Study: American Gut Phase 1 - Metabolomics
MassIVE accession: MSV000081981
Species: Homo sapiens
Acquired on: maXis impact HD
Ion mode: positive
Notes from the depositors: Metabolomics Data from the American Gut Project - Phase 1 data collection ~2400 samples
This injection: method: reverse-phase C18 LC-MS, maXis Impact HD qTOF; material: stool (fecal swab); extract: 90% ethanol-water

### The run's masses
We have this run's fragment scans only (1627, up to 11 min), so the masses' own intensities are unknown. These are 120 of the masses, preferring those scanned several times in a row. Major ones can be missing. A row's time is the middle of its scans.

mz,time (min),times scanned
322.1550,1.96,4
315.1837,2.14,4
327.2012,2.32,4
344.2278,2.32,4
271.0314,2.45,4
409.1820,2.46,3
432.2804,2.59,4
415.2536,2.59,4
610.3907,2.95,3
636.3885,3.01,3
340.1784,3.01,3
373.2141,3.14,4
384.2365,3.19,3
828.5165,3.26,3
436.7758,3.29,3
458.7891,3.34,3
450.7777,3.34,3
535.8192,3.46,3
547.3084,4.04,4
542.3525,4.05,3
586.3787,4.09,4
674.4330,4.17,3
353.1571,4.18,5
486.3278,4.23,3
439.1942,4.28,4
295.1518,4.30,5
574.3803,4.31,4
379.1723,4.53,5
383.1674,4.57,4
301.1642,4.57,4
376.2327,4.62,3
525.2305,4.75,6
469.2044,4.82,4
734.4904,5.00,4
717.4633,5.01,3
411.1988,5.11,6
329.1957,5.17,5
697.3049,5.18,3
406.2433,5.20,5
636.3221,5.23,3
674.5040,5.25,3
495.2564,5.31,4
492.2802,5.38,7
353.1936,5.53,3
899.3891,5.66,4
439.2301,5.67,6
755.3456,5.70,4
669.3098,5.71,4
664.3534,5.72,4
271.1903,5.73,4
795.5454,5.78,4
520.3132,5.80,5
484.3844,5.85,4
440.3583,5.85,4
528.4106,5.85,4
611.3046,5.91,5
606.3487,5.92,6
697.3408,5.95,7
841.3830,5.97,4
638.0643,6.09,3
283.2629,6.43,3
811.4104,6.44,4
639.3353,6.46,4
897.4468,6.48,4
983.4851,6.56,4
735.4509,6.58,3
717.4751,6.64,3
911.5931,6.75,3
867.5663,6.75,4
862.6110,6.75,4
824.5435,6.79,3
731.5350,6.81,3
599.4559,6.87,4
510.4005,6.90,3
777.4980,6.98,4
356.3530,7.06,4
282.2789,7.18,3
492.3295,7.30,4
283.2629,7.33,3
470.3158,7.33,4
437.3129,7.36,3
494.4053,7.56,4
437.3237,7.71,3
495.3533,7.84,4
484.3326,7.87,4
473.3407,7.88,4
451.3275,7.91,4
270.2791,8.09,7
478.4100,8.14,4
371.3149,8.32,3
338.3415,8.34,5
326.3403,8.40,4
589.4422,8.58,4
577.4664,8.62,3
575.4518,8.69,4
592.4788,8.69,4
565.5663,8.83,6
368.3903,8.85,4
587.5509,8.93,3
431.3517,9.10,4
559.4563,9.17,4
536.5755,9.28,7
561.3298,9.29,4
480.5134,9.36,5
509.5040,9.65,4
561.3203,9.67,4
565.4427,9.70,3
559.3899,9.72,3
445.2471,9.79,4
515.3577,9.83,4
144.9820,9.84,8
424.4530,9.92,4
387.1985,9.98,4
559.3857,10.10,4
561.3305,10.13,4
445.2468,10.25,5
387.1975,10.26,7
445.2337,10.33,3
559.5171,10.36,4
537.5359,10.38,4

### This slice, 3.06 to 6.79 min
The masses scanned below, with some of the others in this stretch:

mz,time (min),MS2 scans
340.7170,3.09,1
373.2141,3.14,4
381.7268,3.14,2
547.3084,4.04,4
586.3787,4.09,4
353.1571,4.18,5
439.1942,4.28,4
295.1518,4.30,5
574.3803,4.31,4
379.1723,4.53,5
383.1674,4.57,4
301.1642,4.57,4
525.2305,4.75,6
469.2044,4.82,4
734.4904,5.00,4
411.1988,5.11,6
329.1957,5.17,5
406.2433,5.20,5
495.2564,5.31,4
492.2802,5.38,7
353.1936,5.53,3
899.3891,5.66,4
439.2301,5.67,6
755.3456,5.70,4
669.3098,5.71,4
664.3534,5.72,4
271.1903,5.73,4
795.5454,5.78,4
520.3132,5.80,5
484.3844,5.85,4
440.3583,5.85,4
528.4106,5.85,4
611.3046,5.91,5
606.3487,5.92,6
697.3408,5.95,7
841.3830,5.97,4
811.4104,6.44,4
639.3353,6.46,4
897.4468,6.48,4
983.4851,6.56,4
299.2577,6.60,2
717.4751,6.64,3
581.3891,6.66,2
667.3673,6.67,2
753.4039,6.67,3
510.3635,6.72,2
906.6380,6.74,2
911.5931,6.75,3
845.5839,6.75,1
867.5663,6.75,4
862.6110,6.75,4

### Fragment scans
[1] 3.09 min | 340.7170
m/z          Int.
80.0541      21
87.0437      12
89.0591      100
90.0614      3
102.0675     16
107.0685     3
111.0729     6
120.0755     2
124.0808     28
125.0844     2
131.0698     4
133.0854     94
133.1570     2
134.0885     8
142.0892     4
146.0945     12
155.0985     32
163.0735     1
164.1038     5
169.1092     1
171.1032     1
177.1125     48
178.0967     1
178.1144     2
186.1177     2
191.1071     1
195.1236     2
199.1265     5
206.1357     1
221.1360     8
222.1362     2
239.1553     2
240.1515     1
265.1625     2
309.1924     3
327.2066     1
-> Small ions: 89.0591 C4H9O2+, 87.0437 C4H7O2+. Commonly read as 89.0591 (polyethylene glycol unit), though other structures fit.

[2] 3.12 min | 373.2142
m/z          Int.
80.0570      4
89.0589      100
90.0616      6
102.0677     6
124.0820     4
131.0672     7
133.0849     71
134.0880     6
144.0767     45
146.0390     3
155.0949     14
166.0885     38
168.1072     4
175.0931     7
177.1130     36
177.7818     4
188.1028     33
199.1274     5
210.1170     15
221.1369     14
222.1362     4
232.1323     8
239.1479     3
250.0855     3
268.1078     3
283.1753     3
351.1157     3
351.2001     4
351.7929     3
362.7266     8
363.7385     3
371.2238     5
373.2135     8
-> Likely magnesium adduct ion: MgC11H33N4O8+. (p = 0.58)

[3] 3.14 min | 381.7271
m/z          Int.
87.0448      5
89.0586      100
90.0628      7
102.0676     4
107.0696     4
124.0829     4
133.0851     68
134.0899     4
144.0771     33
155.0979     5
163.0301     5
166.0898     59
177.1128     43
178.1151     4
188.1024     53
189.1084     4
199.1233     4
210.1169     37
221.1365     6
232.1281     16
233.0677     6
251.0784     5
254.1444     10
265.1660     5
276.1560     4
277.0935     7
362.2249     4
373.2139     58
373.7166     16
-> Small ions: 89.0586 C4H9O2+, 87.0448 C4H7O2+. Commonly read as 89.0586 (polyethylene glycol unit), though other structures fit.

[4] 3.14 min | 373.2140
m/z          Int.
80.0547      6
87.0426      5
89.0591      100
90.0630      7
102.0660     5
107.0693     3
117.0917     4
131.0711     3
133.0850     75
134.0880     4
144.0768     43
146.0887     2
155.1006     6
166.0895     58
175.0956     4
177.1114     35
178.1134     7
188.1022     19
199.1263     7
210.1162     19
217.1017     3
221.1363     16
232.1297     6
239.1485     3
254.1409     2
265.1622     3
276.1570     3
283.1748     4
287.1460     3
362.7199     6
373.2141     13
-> Likely magnesium adduct ion: MgC11H33N4O8+. (p = 0.58)

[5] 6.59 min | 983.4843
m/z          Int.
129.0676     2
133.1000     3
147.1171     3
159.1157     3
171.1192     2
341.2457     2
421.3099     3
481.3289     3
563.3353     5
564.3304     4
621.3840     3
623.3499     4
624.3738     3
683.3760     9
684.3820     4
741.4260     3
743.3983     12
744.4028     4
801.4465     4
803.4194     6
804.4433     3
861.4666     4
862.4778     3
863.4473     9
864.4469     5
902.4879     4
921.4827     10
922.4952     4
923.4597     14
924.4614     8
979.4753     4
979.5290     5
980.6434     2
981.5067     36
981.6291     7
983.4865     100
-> Ion formula probably C47H76NaO20+. This scan alone may not settle the call. (p = 0.82).
Peaks: 983.4865: precursor; 924.4614: C45H73NaO18+•; 923.4597: C45H72NaO18+; 921.4827: C46H74NaO17+; 803.4194: C41H64NaO14+; 683.3760: C37H56NaO10+; 623.3499: C26H55O16+; 563.3353: C33H48NaO6+; 421.3099: C29H41O2+; 159.1157: C12H15+; 147.1171: C11H15+; 133.1000: C10H13+

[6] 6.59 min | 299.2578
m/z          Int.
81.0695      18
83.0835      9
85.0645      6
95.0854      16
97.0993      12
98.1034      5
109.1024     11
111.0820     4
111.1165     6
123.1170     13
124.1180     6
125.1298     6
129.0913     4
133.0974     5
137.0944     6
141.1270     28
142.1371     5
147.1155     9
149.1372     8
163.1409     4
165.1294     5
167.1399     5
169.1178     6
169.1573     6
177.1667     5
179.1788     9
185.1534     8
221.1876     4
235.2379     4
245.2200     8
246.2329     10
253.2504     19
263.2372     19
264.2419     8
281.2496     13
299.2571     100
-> Ion formula C18H35O3+; adduct and structure open. This scan alone may not settle the call.

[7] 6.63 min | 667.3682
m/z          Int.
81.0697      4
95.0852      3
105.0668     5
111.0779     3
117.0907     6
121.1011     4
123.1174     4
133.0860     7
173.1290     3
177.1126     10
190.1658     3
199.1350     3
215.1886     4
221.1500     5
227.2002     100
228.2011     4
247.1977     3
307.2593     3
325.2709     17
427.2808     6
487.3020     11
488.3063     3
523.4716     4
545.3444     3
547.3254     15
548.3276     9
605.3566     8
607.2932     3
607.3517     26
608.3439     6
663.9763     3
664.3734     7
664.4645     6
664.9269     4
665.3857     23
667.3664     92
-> Precursor loses C6H12O6 to 487.3020. Small ions: 133.0860 C6H13O3+.

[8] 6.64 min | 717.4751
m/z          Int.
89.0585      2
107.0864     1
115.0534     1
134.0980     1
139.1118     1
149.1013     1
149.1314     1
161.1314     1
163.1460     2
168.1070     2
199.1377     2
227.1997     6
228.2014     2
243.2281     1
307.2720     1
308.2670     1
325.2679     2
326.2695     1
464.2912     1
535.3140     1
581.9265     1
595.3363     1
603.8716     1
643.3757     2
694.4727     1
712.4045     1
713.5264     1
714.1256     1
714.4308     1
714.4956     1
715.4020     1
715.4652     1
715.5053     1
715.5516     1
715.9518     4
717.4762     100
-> Ion formula probably C38H69O12+. This scan alone may not settle the call.

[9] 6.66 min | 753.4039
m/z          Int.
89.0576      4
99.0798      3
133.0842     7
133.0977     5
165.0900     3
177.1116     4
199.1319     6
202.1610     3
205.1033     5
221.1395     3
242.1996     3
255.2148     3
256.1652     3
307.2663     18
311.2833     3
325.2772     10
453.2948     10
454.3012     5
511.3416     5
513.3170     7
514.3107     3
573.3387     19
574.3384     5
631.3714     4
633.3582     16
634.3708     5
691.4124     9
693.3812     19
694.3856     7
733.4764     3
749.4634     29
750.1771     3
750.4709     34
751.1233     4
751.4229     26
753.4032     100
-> Precursor loses C2H4O2 to 693.3812, C6H12O6 to 573.3387.

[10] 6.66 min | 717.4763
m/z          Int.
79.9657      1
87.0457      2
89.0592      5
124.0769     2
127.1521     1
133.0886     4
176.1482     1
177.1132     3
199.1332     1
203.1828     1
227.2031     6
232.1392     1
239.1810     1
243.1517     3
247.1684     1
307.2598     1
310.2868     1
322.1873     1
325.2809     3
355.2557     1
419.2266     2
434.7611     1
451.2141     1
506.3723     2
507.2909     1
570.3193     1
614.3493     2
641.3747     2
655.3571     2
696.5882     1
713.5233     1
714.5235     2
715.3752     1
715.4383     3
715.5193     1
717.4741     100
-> Ion formula probably C38H69O12+. This scan alone may not settle the call.

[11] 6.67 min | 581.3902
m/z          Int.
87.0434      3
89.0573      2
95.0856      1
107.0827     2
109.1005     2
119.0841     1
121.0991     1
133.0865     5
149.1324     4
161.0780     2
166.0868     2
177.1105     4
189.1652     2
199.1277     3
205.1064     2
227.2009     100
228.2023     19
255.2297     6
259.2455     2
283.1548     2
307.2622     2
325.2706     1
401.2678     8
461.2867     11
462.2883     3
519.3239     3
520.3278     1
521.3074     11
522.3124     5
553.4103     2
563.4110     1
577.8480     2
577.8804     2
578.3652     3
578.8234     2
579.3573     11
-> Tentatively CCCCCCCCCCCC(=O)OCCOCCOCCOCCOCCOCCOCCOCCC(=O)O or a related isomer (C29H56O11, [M+H]+). (p = 0.51).
Candidates for C29H56O11 [M+H]+, with the chance of each: CCCCCCCCCCCC(=O)OCCOCCOCCOCCOCCOCCOCCOCCC(=O)O: 35%; CCCCCCCCCCCC(=O)OCCOCCOCCOCCOCCOCCOCCOCC(=O)OC: 14%; none of these: 51%
Peaks: 227.2009: C14H27O2+; 133.0865: C6H13O3+

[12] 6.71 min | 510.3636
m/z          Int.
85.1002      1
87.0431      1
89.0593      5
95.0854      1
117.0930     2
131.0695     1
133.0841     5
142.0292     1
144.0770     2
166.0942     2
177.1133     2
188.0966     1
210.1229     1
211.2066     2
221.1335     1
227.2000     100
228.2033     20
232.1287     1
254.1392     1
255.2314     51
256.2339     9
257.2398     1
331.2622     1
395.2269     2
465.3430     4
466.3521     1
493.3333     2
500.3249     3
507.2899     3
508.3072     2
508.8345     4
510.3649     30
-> Ion formula probably C25H52NO9+. (p = 0.66).
Candidates for C25H48O9 [M+NH4]+, with the chance of each: CCCCCCCCCCCC(=O)OCCOCCOCCOCCOCCOCC(=O)OC: 42%; CCCCCCCCCCCC(=O)OCCOCCOCCOCCOCCOCCC(=O)O: 12%; none of these: 46%
Peaks: 510.3649: precursor; 465.3430: C24H49O8+; 255.2314: C16H31O2+; 227.2000: C14H27O2+; 89.0593: C4H9O2+

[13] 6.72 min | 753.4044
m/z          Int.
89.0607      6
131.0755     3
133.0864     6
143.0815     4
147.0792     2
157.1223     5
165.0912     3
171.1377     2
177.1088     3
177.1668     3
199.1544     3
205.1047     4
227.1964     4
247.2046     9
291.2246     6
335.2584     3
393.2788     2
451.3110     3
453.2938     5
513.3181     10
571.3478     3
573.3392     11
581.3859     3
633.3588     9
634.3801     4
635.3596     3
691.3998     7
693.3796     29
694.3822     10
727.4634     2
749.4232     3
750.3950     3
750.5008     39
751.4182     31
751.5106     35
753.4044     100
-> Precursor loses C2H4O2 to 693.3796, C6H12O6 to 573.3392. Small ions: 157.1223 C9H17O2+, 133.0864 C6H13O3+. Commonly read as 133.0864 (polyethylene glycol unit), though other structures fit.

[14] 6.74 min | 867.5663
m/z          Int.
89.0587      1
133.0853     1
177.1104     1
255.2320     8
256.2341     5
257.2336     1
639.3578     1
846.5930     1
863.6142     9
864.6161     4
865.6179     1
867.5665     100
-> Ion formula probably C42H84NaO16+. Another ion of the same compound would help confirm this.

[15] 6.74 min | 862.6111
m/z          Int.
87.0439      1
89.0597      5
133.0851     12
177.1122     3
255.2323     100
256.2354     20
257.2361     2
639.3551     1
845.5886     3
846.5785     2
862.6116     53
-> Likely CCCCCCCCCCCCCC(=O)OCCOCCOCCOCCOCCOCCOCCOCCOCCOCCOCCOCCOCCOCCO or a close isomer (C42H84O16, [M+NH4]+). (p = 0.78). Class: Fatty Acyls.
Peaks: 862.6116: precursor; 255.2323: C16H31O2+; 133.0851: C6H13O3+; 89.0597: C4H9O2+

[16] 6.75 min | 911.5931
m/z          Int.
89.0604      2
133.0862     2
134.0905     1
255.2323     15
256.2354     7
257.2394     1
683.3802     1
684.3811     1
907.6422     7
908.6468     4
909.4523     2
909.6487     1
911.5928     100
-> Likely CCCCCCCCCCCCCC(=O)OCCOCCOCCOCCOCCOCCOCCOCCOCCOCCOCCOCCOCCOCCOCCO or a close isomer (C44H88O17, [M+Na]+).

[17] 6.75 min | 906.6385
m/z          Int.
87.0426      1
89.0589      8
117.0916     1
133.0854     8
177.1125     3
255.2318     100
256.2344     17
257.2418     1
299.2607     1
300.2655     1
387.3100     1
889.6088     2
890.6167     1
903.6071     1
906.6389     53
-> Appears at about the same time as scan 16, and the two masses fit one molecule, C44H88O17, as [M+Na]+ there and [M+NH4]+ here. Likely CCCCCCCCCCCCCC(=O)OCCOCCOCCOCCOCCOCCOCCOCCOCCOCCOCCOCCOCCOCCOCCO or a close isomer (C44H88O17, [M+NH4]+). (p = 0.78).
Peaks: 906.6389: precursor; 255.2318: C16H31O2+; 133.0854: C6H13O3+; 89.0589: C4H9O2+

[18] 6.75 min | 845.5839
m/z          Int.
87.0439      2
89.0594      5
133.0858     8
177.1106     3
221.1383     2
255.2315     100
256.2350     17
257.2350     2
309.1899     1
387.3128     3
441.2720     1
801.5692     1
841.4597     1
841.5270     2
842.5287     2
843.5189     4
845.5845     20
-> Comes out with scan 15, and the two masses fit one molecule, C42H84O16, as [M+NH4]+ there and [M+H]+ here. Tentatively CCCCCCCCCCCCCC(=O)OCCOCCOCCOCCOCCOCCOCCOCCOCCOCCOCCOCCOCCOCCO or a related isomer (C42H84O16, [M+H]+). (p = 0.62).
Peaks: 845.5845: precursor; 255.2315: C16H31O2+; 133.0858: C6H13O3+; 89.0594: C4H9O2+

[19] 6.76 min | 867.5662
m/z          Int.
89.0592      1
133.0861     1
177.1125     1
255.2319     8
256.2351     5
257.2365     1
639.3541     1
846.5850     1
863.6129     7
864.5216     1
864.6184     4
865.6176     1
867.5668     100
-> Elutes with scan 15, and the two masses fit one molecule, C42H84O16, as [M+NH4]+ there and [M+Na]+ here. That would make the ion C42H84NaO16+.

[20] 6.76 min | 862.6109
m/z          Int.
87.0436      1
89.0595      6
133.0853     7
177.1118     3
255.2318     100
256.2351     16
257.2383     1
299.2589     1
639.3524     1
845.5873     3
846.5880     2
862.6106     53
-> Likely CCCCCCCCCCCCCC(=O)OCCOCCOCCOCCOCCOCCOCCOCCOCCOCCOCCOCCOCCOCCO or a close isomer (C42H84O16, [M+NH4]+). (p = 0.78). Class: Fatty Acyls.
Peaks: 862.6106: precursor; 255.2318: C16H31O2+; 133.0853: C6H13O3+; 89.0595: C4H9O2+

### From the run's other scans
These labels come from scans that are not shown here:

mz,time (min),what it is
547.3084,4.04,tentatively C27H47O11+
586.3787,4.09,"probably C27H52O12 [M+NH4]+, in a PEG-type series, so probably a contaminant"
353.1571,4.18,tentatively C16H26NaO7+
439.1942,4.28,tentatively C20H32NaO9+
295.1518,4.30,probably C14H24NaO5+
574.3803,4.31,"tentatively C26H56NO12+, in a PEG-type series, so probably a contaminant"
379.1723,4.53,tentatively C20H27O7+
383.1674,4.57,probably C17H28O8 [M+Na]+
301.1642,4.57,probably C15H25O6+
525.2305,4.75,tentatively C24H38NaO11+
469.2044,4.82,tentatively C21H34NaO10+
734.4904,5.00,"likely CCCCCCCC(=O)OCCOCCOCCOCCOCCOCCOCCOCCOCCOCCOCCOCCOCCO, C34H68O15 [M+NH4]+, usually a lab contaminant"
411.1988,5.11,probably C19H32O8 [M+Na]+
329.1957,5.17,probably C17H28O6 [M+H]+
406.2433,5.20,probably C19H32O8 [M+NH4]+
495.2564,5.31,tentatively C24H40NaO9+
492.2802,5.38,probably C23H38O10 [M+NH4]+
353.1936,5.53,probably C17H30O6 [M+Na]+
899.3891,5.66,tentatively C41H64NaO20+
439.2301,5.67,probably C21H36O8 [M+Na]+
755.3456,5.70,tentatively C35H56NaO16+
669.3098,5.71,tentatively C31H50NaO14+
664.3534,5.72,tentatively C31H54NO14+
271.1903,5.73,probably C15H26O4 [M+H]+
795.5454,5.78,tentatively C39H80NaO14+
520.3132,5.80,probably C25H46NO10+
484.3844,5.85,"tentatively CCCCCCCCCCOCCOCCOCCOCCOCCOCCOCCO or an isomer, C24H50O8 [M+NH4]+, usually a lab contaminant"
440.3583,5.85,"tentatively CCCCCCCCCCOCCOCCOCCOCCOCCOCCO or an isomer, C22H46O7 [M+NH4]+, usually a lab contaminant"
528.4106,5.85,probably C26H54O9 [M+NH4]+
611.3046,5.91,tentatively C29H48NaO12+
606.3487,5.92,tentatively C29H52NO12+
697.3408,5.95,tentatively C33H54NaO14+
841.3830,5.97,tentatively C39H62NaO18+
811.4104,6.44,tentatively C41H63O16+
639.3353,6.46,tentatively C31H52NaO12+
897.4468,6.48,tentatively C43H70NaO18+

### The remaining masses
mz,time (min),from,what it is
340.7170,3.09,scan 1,not assigned
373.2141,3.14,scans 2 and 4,probably a magnesium adduct ion
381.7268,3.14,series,"probably an ethoxylated polymer, in a series with steps of C2H4O"
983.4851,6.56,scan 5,tentatively C47H76NaO20+
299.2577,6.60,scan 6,probably C18H35O3+
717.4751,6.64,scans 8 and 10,tentatively C38H69O12+
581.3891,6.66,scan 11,"tentatively CCCCCCCCCCCC(=O)OCCOCCOCCOCCOCCOCCOCCOCCC(=O)O or an isomer, C29H56O11 [M+H]+, usually a lab contaminant"
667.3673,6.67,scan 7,not assigned
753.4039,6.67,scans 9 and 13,not assigned
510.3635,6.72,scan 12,tentatively C25H52NO9+
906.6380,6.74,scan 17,"likely CCCCCCCCCCCCCC(=O)OCCOCCOCCOCCOCCOCCOCCOCCOCCOCCOCCOCCOCCOCCOCCO or an isomer, C44H88O17 [M+NH4]+, usually a lab contaminant"
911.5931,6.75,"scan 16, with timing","probably [M+Na]+ of the molecule that gives 906.6380 (C44H88O17), usually a lab contaminant"
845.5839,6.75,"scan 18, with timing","probably [M+H]+ of the molecule that gives 862.6110 (C42H84O16), usually a lab contaminant"
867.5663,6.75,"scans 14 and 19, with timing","probably [M+Na]+ of the molecule that gives 862.6110 (C42H84O16), usually a lab contaminant"
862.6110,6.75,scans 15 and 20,"likely CCCCCCCCCCCCCC(=O)OCCOCCOCCOCCOCCOCCOCCOCCOCCOCCOCCOCCOCCOCCO or an isomer, C42H84O16 [M+NH4]+, usually a lab contaminant"

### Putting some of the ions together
- At 6.74 min, 2 masses probably come from one molecule, likely CCCCCCCCCCCCCC(=O)OCCOCCOCCOCCOCCOCCOCCOCCOCCOCCOCCOCCOCCOCCOCCO or an isomer (C44H88O17), usually a lab contaminant: 906.6380 [M+NH4]+ and 911.5931 [M+Na]+.
- At 6.75 min, 3 masses probably come from one molecule, likely CCCCCCCCCCCCCC(=O)OCCOCCOCCOCCOCCOCCOCCOCCOCCOCCOCCOCCOCCOCCO or an isomer (C42H84O16), usually a lab contaminant: 862.6110 [M+NH4]+, 845.5839 [M+H]+ and 867.5663 [M+Na]+.